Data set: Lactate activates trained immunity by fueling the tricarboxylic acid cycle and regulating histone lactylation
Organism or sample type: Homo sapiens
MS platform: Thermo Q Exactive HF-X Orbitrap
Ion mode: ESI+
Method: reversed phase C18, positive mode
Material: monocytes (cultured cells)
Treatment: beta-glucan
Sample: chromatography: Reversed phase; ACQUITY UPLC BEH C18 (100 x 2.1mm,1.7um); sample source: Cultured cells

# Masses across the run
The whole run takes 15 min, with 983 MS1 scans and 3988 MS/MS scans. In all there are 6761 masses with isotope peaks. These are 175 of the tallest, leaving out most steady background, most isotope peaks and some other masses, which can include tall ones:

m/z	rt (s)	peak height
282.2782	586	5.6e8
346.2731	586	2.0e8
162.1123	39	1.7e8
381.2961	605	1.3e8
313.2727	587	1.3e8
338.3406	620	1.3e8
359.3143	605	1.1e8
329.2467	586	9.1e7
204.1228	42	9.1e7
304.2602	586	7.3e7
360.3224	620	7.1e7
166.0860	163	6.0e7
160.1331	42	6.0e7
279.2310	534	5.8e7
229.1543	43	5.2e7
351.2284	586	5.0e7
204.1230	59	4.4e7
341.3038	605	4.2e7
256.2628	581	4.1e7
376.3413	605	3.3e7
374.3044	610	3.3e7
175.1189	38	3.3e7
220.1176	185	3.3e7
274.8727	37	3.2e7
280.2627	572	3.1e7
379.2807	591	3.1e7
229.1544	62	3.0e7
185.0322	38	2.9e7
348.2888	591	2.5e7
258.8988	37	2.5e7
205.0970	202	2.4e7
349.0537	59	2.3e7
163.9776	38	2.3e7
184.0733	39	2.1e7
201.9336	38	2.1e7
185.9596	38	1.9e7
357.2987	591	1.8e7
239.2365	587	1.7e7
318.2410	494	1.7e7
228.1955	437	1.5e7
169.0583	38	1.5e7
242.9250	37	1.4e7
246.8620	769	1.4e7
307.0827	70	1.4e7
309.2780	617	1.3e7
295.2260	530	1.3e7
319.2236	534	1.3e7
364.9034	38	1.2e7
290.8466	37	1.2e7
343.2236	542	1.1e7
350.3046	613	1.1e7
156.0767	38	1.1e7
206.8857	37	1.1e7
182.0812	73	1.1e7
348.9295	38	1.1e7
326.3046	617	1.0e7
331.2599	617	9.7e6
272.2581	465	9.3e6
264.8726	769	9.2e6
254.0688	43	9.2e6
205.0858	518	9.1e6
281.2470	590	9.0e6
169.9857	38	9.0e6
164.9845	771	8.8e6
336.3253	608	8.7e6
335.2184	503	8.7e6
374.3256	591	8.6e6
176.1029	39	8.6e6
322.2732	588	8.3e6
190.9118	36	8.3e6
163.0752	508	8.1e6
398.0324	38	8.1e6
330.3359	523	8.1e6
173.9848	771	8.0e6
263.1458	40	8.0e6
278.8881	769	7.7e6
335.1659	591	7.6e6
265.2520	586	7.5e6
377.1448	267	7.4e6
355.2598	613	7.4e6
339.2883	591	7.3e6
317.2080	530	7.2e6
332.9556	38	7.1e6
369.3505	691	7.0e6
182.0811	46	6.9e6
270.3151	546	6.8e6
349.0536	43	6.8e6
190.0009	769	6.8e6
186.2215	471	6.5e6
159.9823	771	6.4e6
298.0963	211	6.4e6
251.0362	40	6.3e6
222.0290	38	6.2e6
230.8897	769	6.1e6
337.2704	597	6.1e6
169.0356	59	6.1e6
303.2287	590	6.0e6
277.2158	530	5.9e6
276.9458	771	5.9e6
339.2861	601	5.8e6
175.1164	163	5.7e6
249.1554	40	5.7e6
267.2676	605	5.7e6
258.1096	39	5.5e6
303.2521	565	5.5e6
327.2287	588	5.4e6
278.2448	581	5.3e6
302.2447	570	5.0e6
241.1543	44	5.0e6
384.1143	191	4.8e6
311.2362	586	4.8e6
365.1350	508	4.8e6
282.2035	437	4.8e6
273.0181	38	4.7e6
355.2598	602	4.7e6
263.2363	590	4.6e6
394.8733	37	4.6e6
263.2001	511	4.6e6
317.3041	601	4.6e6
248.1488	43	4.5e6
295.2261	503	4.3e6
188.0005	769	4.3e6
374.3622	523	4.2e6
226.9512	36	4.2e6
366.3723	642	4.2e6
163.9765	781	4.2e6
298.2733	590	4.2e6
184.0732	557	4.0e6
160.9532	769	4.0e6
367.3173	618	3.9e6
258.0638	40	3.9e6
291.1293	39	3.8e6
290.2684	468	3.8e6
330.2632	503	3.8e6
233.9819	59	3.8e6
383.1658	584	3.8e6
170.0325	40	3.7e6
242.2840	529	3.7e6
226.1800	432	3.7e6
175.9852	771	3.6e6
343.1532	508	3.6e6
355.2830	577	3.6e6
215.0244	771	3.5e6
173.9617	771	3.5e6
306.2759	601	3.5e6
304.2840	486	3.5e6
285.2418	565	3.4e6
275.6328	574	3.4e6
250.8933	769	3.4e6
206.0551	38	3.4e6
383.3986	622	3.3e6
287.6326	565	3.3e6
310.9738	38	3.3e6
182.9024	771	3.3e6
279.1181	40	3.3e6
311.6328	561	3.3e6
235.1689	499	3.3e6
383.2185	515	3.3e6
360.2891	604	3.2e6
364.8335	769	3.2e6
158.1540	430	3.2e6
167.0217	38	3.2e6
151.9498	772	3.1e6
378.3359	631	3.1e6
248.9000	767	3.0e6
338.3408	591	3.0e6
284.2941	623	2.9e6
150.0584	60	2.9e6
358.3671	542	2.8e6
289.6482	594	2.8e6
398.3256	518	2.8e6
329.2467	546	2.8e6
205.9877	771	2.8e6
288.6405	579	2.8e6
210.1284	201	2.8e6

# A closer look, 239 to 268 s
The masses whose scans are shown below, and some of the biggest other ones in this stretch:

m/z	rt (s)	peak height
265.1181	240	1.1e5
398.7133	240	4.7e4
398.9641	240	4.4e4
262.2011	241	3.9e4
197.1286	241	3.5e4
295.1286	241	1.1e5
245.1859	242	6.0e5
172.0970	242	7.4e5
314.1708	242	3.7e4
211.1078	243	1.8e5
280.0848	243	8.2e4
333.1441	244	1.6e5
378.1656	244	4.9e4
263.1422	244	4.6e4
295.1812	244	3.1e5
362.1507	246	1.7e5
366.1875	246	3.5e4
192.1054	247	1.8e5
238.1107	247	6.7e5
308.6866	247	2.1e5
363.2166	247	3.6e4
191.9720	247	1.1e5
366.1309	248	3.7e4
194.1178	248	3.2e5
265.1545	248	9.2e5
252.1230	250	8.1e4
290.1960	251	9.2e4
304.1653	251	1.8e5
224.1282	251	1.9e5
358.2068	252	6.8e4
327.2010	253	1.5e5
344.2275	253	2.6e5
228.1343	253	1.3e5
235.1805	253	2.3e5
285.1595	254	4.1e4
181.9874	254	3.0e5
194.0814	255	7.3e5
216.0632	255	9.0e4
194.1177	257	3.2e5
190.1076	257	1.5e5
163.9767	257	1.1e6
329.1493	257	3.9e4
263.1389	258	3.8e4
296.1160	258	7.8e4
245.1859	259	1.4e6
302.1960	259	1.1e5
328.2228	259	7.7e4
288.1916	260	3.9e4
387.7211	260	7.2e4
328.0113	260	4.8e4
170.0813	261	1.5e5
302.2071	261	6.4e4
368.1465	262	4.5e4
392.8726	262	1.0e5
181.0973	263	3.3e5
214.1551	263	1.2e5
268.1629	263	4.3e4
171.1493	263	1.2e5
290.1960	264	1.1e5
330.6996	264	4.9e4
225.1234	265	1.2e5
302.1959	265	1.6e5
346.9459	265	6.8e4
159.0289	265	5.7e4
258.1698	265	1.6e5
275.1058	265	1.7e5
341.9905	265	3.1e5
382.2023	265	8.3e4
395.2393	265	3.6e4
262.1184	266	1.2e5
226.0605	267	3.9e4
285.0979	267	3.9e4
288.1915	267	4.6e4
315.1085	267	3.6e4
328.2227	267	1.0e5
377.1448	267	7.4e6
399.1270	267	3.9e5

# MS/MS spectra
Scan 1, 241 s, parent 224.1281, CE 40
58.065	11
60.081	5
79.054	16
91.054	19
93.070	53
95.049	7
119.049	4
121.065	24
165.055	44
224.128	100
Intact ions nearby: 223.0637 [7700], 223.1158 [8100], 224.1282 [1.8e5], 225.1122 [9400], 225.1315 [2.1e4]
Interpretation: Ion formula C12H18NO3+; adduct and structure open. (p = 1.00).
Ranked candidates for C12H18NO3 [M]+:
0.10 tyrosine betaine, C[N+](C)(C)C(Cc1ccc(O)cc1)C(=O)O
0.05 C[N+](C)(C)CC(OC(=O)O)c1ccccc1 (in silico)
0.85 none of these
Peaks:
224.128 C12H18NO3+ (precursor)
165.055 C9H9O3+ (C3H9N lost)
121.065 C8H9O+
119.049 C8H7O+
95.049 C6H7O+
93.070 C7H9+
91.054 C7H7+
79.054 C6H7+
60.081 C3H10N+
58.065 C3H8N+

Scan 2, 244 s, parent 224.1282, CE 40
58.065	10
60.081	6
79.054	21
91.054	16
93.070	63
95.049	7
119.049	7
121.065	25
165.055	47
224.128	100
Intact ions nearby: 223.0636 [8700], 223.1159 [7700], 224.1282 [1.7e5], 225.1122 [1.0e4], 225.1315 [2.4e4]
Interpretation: Ion formula C12H18NO3+; adduct and structure open. (p = 1.00).
Ranked candidates for C12H18NO3 [M]+:
0.10 tyrosine betaine, C[N+](C)(C)C(Cc1ccc(O)cc1)C(=O)O
0.05 C[N+](C)(C)CC(OC(=O)O)c1ccccc1 (in silico)
0.85 none of these
Peaks:
224.128 C12H18NO3+ (precursor)
165.055 C9H9O3+ (C3H9N lost)
121.065 C8H9O+
119.049 C8H7O+
95.049 C6H7O+
93.070 C7H9+
91.054 C7H7+
79.054 C6H7+
60.081 C3H10N+
58.065 C3H8N+

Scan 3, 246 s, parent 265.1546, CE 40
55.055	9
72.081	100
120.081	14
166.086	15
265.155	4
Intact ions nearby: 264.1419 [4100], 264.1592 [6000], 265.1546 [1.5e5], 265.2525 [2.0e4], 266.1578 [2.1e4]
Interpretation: Likely Valylphenylalanine, CC(C)C(N)C(=O)NC(Cc1ccccc1)C(=O)O or a close isomer (C14H20N2O3, [M+H]+). (p = 0.77). Class: Carboxylic acids and derivatives.
Peaks:
265.155 C14H21N2O3+ (precursor)
166.086 C9H12NO2+ (C5H9NO lost)
120.081 C8H10N+
72.081 C4H10N+
55.055 C4H7+

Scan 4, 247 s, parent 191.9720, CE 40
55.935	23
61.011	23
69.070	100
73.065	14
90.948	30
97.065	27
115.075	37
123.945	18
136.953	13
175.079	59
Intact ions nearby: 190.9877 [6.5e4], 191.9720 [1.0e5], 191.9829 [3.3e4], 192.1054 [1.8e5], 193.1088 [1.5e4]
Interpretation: Likely inorganic or metal-containing ion. This scan alone may not settle the call. (p = 0.78) The spectrum may be mixed.

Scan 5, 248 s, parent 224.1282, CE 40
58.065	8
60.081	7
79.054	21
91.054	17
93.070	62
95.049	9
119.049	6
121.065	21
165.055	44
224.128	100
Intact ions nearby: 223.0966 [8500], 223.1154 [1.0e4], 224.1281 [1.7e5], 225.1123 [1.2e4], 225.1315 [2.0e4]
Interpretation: Ion formula C12H18NO3+; adduct and structure open. (p = 1.00).
Ranked candidates for C12H18NO3 [M]+:
0.10 tyrosine betaine, C[N+](C)(C)C(Cc1ccc(O)cc1)C(=O)O
0.05 C[N+](C)(C)CC(OC(=O)O)c1ccccc1 (in silico)
0.85 none of these
Peaks:
224.128 C12H18NO3+ (precursor)
165.055 C9H9O3+ (C3H9N lost)
121.065 C8H9O+
119.049 C8H7O+
95.049 C6H7O+
93.070 C7H9+
91.054 C7H7+
79.054 C6H7+
60.081 C3H10N+
58.065 C3H8N+

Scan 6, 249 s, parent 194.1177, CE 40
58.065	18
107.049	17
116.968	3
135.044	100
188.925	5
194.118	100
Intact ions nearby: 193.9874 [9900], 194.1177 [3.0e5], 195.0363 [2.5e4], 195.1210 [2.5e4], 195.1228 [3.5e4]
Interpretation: Tentatively (4-carboxyphenyl)methyl-trimethylazanium, C[N+](C)(C)Cc1ccc(C(=O)O)cc1 (C11H16NO2, [M]+). (p = 0.57).
Ranked candidates for C11H16NO2 [M]+:
0.57 (4-carboxyphenyl)methyl-trimethylazanium, C[N+](C)(C)Cc1ccc(C(=O)O)cc1
0.06 (3-carboxyphenyl)methyl-trimethylazanium, C[N+](C)(C)Cc1cccc(C(=O)O)c1
0.37 none of these
Peaks:
194.118 C11H16NO2+ (precursor)
135.044 C8H7O2+ (C3H9N lost)
107.049 C7H7O+ (C4H9NO lost)
58.065 C3H8N+

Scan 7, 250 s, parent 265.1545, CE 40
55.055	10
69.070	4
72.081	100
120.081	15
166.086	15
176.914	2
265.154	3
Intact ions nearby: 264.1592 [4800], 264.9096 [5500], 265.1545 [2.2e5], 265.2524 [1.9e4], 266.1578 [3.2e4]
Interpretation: Likely Valylphenylalanine, CC(C)C(N)C(=O)NC(Cc1ccccc1)C(=O)O or a close isomer (C14H20N2O3, [M+H]+). (p = 0.77). Class: Carboxylic acids and derivatives.
Peaks:
265.154 C14H21N2O3+ (precursor)
166.086 C9H12NO2+ (C5H9NO lost)
120.081 C8H10N+
72.081 C4H10N+
55.055 C4H7+

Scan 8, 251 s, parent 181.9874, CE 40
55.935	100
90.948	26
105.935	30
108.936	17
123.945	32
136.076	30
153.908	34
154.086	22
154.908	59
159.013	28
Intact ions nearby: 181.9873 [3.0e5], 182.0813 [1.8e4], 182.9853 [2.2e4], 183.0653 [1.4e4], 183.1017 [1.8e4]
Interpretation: Likely inorganic or metal-containing ion. (p = 0.80)

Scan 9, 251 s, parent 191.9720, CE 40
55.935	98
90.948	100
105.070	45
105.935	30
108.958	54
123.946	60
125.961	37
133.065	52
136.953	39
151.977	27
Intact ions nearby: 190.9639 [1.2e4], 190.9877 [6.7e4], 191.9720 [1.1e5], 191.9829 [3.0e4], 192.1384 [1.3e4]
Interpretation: Likely inorganic or metal-containing ion. (p = 0.80)

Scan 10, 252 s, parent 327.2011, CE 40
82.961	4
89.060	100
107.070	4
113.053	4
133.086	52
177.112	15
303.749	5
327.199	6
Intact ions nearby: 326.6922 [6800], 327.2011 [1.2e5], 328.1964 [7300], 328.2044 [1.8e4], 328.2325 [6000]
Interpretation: heptaethylene glycol, OCCOCCOCCOCCOCCOCCOCCO; C14H30O8, [M+H]+. No standard was run. (p = 0.96). Class: Organooxygen compounds.
Ranked candidates for C14H30O8 [M+H]+:
0.96 heptaethylene glycol, OCCOCCOCCOCCOCCOCCOCCO
0.04 none of these
Peaks:
327.199 C14H31O8+ (precursor)
177.112 C8H17O4+ from *CCOCCOCCOCCO
133.086 C6H13O3+ from *CCOCCOCCO
107.070 C4H11O3+ from *OCCOCCO
89.060 C4H9O2+ from *CCOCCO

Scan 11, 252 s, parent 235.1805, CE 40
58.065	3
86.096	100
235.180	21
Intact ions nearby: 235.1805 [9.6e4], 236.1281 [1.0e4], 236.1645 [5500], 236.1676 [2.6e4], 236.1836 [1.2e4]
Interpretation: Likely formula C14H22N2O ([M+H]+, ion C14H23N2O+). (p = 0.99).
Peaks:
235.180 C14H23N2O+ (precursor)
86.096 C5H12N+

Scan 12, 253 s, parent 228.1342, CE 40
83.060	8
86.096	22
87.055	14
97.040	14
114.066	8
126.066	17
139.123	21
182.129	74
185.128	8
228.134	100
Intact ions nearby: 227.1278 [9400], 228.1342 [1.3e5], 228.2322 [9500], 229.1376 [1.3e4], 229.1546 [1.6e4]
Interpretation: Likely formula C10H17N3O3 ([M+H]+, ion C10H18N3O3+). (p = 0.90). Class: Carboxylic acids and derivatives.
Peaks:
228.134 C10H18N3O3+ (precursor)
185.128 C9H17N2O2+ (HNCO lost)
182.129 C9H16N3O+ (CH2O2 lost)
139.123 C8H15N2+ (C2H3NO3 lost)
126.066 C5H8N3O+
114.066 C4H8N3O+
97.040 C4H5N2O+
87.055 C3H7N2O+
86.096 C5H12N+
83.060 C4H7N2+

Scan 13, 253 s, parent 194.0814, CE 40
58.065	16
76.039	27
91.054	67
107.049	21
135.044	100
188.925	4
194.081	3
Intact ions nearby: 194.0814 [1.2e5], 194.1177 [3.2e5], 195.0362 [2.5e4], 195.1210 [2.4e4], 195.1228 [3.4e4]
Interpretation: Likely Phenylacetylglycine, O=C(O)CNC(=O)Cc1ccccc1 (C10H11NO3, [M+H]+). (p = 0.89) Class: Carboxylic acids and derivatives. The spectrum may be mixed.
Ranked candidates for C10H11NO3 [M+H]+:
0.89 Phenylacetylglycine, O=C(O)CNC(=O)Cc1ccccc1
0.11 none of these
Peaks:
194.081 C10H12NO3+ (precursor)
135.044 C8H7O2+ (C2H5NO lost)
107.049 C7H7O+ (C3H5NO2 lost)
91.054 C7H7+ benzyl/tropylium
76.039 C2H6NO2+
58.065 C3H8N+

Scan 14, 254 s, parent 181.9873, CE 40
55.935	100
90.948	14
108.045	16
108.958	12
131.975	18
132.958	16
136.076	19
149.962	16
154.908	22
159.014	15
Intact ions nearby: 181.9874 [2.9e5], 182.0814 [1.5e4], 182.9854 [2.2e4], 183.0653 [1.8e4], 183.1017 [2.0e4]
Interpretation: Likely inorganic or metal-containing ion. (p = 0.80)

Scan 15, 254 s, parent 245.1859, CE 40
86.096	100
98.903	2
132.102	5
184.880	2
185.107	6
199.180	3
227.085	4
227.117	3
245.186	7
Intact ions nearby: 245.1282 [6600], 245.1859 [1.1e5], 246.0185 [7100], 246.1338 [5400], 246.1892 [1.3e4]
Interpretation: Likely formula C12H24N2O3 ([M+H]+, ion C12H25N2O3+). (p = 0.98). Class: Carboxylic acids and derivatives.
Peaks:
245.186 C12H25N2O3+ (precursor)
132.102 C6H14NO2+
86.096 C5H12N+

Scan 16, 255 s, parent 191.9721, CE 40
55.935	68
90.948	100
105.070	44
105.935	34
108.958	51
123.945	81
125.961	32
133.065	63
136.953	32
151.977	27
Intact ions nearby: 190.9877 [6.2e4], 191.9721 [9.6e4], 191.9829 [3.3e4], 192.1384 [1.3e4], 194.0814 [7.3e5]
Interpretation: Likely inorganic or metal-containing ion. (p = 0.80)

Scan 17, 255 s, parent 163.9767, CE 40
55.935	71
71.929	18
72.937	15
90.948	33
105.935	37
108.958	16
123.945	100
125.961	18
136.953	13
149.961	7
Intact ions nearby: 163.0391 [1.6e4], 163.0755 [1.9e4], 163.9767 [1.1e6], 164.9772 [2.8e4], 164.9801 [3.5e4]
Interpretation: Likely inorganic or metal-containing ion. (p = 0.80)

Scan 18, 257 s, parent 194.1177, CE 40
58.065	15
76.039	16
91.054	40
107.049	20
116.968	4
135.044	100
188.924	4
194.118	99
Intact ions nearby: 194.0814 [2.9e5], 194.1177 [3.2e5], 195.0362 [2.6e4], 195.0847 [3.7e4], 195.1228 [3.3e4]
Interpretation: Tentatively (4-carboxyphenyl)methyl-trimethylazanium, C[N+](C)(C)Cc1ccc(C(=O)O)cc1 (C11H16NO2, [M]+). (p = 0.54) The spectrum may be mixed.
Ranked candidates for C11H16NO2 [M]+:
0.54 (4-carboxyphenyl)methyl-trimethylazanium, C[N+](C)(C)Cc1ccc(C(=O)O)cc1
0.06 (3-carboxyphenyl)methyl-trimethylazanium, C[N+](C)(C)Cc1cccc(C(=O)O)c1
0.40 none of these
Peaks:
194.118 C11H16NO2+ (precursor)
135.044 C8H7O2+ (C3H9N lost)
107.049 C7H7O+ (C4H9NO lost)
91.054 C7H7+
76.039 C2H6NO2+
58.065 C3H8N+

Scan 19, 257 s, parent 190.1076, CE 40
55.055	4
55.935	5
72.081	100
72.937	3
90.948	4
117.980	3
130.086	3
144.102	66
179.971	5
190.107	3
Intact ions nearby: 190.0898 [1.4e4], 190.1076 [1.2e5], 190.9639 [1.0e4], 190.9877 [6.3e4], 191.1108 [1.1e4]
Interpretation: Ion formula C8H16NO4+; adduct and structure open. (p = 1.00). Class: Carboxylic acids and derivatives.
Peaks:
190.107 C8H16NO4+ (precursor)
144.102 C7H14NO2+ (CH2O2 lost)
72.081 C4H10N+
55.055 C4H7+

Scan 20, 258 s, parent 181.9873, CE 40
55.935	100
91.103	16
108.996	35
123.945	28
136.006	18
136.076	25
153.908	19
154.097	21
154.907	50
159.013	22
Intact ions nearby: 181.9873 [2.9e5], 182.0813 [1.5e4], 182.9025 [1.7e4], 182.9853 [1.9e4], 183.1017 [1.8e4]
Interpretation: Likely inorganic or metal-containing ion. (p = 0.80)

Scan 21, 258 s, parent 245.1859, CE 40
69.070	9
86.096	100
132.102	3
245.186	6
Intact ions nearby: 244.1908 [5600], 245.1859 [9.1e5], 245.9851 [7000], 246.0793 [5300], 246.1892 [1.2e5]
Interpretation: Likely formula C12H24N2O3 ([M+H]+, ion C12H25N2O3+). (p = 1.00). Class: Carboxylic acids and derivatives.
Ranked candidates for C12H24N2O3 [M+H]+:
0.06 Isoleucylisoleucine, CCC(C)C(N)C(=O)NC(C(=O)O)C(C)CC
0.05 Leucylleucine, CC(C)CC(N)C(=O)NC(CC(C)C)C(=O)O
0.05 H-Leu-Ile-OH, CCC(C)C(NC(=O)C(N)CC(C)C)C(=O)O
0.04 H-Ile-Leu-OH, CCC(C)C(N)C(=O)NC(CC(C)C)C(=O)O
0.80 none of these
Peaks:
245.186 C12H25N2O3+ (precursor)
86.096 C5H12N+
69.070 C5H9+

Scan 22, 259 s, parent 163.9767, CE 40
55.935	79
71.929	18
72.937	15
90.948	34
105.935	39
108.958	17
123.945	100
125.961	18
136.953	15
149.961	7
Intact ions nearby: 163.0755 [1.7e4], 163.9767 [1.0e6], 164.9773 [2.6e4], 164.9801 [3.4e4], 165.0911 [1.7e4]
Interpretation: Likely inorganic or metal-containing ion. (p = 0.80)

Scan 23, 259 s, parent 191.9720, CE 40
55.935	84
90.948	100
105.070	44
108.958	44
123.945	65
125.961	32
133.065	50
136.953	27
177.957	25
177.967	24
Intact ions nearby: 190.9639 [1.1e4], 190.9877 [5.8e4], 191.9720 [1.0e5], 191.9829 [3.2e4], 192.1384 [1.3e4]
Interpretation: Likely inorganic or metal-containing ion. (p = 0.80)

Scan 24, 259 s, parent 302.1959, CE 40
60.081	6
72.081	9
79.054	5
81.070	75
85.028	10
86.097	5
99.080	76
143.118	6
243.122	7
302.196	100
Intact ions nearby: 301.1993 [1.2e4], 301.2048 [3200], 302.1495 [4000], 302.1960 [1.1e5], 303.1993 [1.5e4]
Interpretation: Likely formula C15H27NO5 ([M+H]+, ion C15H28NO5+). (p = 0.73).
Peaks:
302.196 C15H28NO5+ (precursor)
243.122 C12H19O5+ (C3H9N lost)
99.080 C6H11O+
86.097 C5H12N+
85.028 C4H5O2+
81.070 C6H9+
79.054 C6H7+
72.081 C4H10N+
60.081 C3H10N+

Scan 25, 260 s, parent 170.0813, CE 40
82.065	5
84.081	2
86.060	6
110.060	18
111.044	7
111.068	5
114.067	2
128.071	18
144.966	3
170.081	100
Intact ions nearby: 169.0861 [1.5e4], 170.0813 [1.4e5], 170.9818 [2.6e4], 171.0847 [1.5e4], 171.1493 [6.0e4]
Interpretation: Ion formula C8H12NO3+; adduct and structure open. (p = 1.00).
Peaks:
170.081 C8H12NO3+ (precursor)
128.071 C6H10NO2+ (C2H2O lost)
111.044 C6H7O2+ (C2H5NO lost)
110.060 C6H8NO+ (C2H4O2 lost)
86.060 C4H8NO+ (C4H4O2 lost)
84.081 C5H10N+ (C3H2O3 lost)
82.065 C5H8N+ (C3H4O3 lost)

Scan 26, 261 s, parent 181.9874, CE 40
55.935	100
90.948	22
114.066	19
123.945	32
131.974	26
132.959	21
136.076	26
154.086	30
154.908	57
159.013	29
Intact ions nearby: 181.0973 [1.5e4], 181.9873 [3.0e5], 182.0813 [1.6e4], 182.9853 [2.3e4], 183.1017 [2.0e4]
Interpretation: Likely inorganic or metal-containing ion. (p = 0.80)

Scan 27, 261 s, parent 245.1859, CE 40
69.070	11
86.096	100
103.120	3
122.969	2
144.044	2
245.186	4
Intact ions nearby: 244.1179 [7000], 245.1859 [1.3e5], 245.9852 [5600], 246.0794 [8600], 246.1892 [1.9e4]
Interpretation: Likely formula C12H24N2O3 ([M+H]+, ion C12H25N2O3+). (p = 0.77). Class: Carboxylic acids and derivatives.
Peaks:
245.186 C12H25N2O3+ (precursor)
86.096 C5H12N+
69.070 C5H9+

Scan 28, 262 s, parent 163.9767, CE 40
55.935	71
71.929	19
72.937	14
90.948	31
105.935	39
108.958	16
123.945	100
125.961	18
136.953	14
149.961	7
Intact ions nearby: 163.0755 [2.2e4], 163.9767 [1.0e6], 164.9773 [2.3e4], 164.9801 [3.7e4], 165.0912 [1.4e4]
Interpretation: Likely inorganic or metal-containing ion. (p = 0.80)

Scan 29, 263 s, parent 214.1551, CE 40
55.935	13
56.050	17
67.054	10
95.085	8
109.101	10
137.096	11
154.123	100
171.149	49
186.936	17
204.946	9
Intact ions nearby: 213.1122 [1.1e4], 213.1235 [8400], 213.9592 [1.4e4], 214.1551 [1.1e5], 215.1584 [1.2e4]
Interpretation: Likely formula C10H19N3O2 ([M+H]+, ion C10H20N3O2+). (p = 0.85).
Peaks:
171.149 C9H19N2O+ (HNCO lost)
154.123 C9H16NO+ (CH4N2O lost)
137.096 C9H13O+ (CH7N3O lost)
109.101 C8H13+
95.085 C7H11+
67.054 C5H7+
56.050 C3H6N+

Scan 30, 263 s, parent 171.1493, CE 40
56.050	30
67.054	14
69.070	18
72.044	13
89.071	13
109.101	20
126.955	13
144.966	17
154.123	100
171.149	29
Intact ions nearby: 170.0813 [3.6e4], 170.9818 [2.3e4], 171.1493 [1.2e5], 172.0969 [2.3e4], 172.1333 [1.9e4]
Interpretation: Ion formula C9H19N2O+; adduct and structure open. Possibly formed in the source. (p = 0.94).
Peaks:
171.149 C9H19N2O+ (precursor)
154.123 C9H16NO+ (NH3 lost)
109.101 C8H13+ (CH6N2O lost)
89.071 C3H9N2O+ (C6H10 lost)
72.044 C3H6NO+ (C6H13N lost)
69.070 C5H9+
67.054 C5H7+
56.050 C3H6N+

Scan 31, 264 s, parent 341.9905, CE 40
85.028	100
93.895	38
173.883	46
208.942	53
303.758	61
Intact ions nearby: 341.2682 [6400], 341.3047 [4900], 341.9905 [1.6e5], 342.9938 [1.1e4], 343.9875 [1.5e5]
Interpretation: Likely inorganic or metal-containing ion. (p = 0.65)

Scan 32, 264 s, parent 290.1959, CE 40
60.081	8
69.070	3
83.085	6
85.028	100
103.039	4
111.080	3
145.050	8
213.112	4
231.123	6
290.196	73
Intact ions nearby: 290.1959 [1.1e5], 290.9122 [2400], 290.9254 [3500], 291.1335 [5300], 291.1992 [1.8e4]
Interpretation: [M+H]+ of CAR 7:0;O, C14H27NO5 (rule-based lipid annotation).
Peaks:
290.196 C14H28NO5+ (precursor)
231.123 C11H19O5+ (C3H9N lost)
213.112 C11H17O4+
145.050 C6H9O4+
85.028 C4H5O2+
83.085 C6H11+
60.081 C3H10N+

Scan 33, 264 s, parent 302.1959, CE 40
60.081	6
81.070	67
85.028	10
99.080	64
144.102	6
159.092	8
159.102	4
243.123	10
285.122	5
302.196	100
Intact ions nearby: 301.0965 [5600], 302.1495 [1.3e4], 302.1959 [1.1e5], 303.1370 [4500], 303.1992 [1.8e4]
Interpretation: Ion formula C15H28NO5+; adduct and structure open. (p = 1.00).
Peaks:
302.196 C15H28NO5+ (precursor)
243.123 C12H19O5+ (C3H9N lost)
159.102 C8H15O3+
144.102 C7H14NO2+
99.080 C6H11O+
85.028 C4H5O2+
81.070 C6H9+
60.081 C3H10N+

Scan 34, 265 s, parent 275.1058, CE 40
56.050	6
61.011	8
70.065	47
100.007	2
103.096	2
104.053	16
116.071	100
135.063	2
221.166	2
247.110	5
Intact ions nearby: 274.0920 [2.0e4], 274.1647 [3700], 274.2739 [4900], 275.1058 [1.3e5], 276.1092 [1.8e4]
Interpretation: Likely formula C11H18N2O4S ([M+H]+, ion C11H19N2O4S+). (p = 1.00). Class: Carboxylic acids and derivatives.
Ranked candidates for C11H18N2O4S [M+H]+:
0.23 CSCCC(NC=O)C(=O)N1CCCC1C(=O)O (in silico)
0.77 none of these
Peaks:
247.110 C10H19N2O3S+ (CO lost)
116.071 C5H10NO2+
104.053 C4H10NS+
70.065 C4H8N+
61.011 C2H5S+
56.050 C3H6N+

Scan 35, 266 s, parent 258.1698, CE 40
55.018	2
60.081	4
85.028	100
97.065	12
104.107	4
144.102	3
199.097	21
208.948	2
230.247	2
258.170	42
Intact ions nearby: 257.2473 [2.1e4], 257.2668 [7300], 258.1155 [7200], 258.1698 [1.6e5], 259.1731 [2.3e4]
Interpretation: [M+H]+ of CAR 6:1, C13H23NO4 (rule-based lipid annotation).
Peaks:
258.170 C13H24NO4+ (precursor)
199.097 C10H15O4+ (C3H9N lost)
104.107 C5H14NO+
97.065 C6H9O+
85.028 C4H5O2+
60.081 C3H10N+

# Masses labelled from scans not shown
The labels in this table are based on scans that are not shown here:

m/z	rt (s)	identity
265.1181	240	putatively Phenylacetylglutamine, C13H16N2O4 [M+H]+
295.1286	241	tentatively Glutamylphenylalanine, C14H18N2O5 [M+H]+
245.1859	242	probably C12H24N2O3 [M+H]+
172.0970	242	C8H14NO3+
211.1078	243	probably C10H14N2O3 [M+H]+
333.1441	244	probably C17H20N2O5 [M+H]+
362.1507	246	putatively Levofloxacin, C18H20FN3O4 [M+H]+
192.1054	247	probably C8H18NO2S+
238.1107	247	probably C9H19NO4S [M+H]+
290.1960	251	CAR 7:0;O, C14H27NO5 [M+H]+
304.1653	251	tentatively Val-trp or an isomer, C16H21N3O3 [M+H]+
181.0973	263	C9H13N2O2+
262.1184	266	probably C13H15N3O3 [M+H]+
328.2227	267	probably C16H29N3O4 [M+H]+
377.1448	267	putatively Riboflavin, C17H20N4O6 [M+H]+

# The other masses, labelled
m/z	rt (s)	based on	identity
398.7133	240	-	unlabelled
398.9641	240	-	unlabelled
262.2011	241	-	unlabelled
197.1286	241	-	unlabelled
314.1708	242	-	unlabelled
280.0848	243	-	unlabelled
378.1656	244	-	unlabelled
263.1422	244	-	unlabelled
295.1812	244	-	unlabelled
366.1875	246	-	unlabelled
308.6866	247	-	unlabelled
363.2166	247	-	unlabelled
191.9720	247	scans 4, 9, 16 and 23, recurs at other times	probably an inorganic or metal-containing ion (perhaps background, or a peak's tail)
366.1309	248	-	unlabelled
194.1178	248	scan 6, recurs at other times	tentatively (4-carboxyphenyl)methyl-trimethylazanium, C11H16NO2 [M]+, usually a lab contaminant (perhaps background, or a peak's tail)
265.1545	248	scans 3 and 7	likely Valylphenylalanine or an isomer, C14H20N2O3 [M+H]+
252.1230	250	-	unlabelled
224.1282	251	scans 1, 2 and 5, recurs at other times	C12H18NO3+ (perhaps background, or a peak's tail)
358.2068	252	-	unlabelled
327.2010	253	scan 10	heptaethylene glycol, C14H30O8 [M+H]+, usually a lab contaminant
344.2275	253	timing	probably [M+NH4]+ of the molecule that gives 327.2010 (heptaethylene glycol), usually a lab contaminant
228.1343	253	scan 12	probably C10H17N3O3 [M+H]+
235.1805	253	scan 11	probably C14H22N2O [M+H]+
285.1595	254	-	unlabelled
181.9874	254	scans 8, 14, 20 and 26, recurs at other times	probably an inorganic or metal-containing ion (perhaps background, or a peak's tail)
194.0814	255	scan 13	likely Phenylacetylglycine, C10H11NO3 [M+H]+ (the spectrum may be mixed)
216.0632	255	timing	probably [M+Na]+ of the molecule that gives 194.0814 (likely Phenylacetylglycine)
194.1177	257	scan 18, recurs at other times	tentatively (4-carboxyphenyl)methyl-trimethylazanium, C11H16NO2 [M]+ (the spectrum may be mixed), usually a lab contaminant (perhaps background, or a peak's tail)
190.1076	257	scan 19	C8H16NO4+
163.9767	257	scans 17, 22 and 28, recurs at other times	probably an inorganic or metal-containing ion (perhaps background, or a peak's tail)
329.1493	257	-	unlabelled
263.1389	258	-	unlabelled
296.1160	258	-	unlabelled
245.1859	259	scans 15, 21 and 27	probably C12H24N2O3 [M+H]+
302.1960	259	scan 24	probably C15H27NO5 [M+H]+
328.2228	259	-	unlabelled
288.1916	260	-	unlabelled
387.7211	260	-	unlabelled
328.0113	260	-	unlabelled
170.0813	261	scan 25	C8H12NO3+
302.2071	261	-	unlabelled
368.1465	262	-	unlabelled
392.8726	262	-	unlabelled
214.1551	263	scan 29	probably C10H19N3O2 [M+H]+
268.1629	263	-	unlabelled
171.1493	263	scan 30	probably C9H19N2O+
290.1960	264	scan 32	CAR 7:0;O, C14H27NO5 [M+H]+
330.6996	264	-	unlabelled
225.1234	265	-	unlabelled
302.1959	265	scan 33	C15H28NO5+
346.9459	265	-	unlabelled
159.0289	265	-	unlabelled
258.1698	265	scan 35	CAR 6:1, C13H23NO4 [M+H]+
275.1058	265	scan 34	probably C11H18N2O4S [M+H]+
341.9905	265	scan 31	probably an inorganic or metal-containing ion
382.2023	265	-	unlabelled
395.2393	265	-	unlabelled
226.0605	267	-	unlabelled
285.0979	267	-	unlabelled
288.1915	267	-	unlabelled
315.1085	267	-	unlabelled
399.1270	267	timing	probably [M+Na]+ of the molecule that gives 377.1448 (putatively Riboflavin)

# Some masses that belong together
- At 253 s, 2 masses probably come from one molecule, heptaethylene glycol (C14H30O8), usually a lab contaminant: 327.2010 [M+H]+ and 344.2275 [M+NH4]+.
- At 255 s, 2 masses probably come from one molecule, likely Phenylacetylglycine (C10H11NO3): 194.0814 [M+H]+ and 216.0632 [M+Na]+.
- At 267 s, 2 masses probably come from one molecule, putatively Riboflavin (C17H20N4O6): 377.1448 [M+H]+ and 399.1270 [M+Na]+.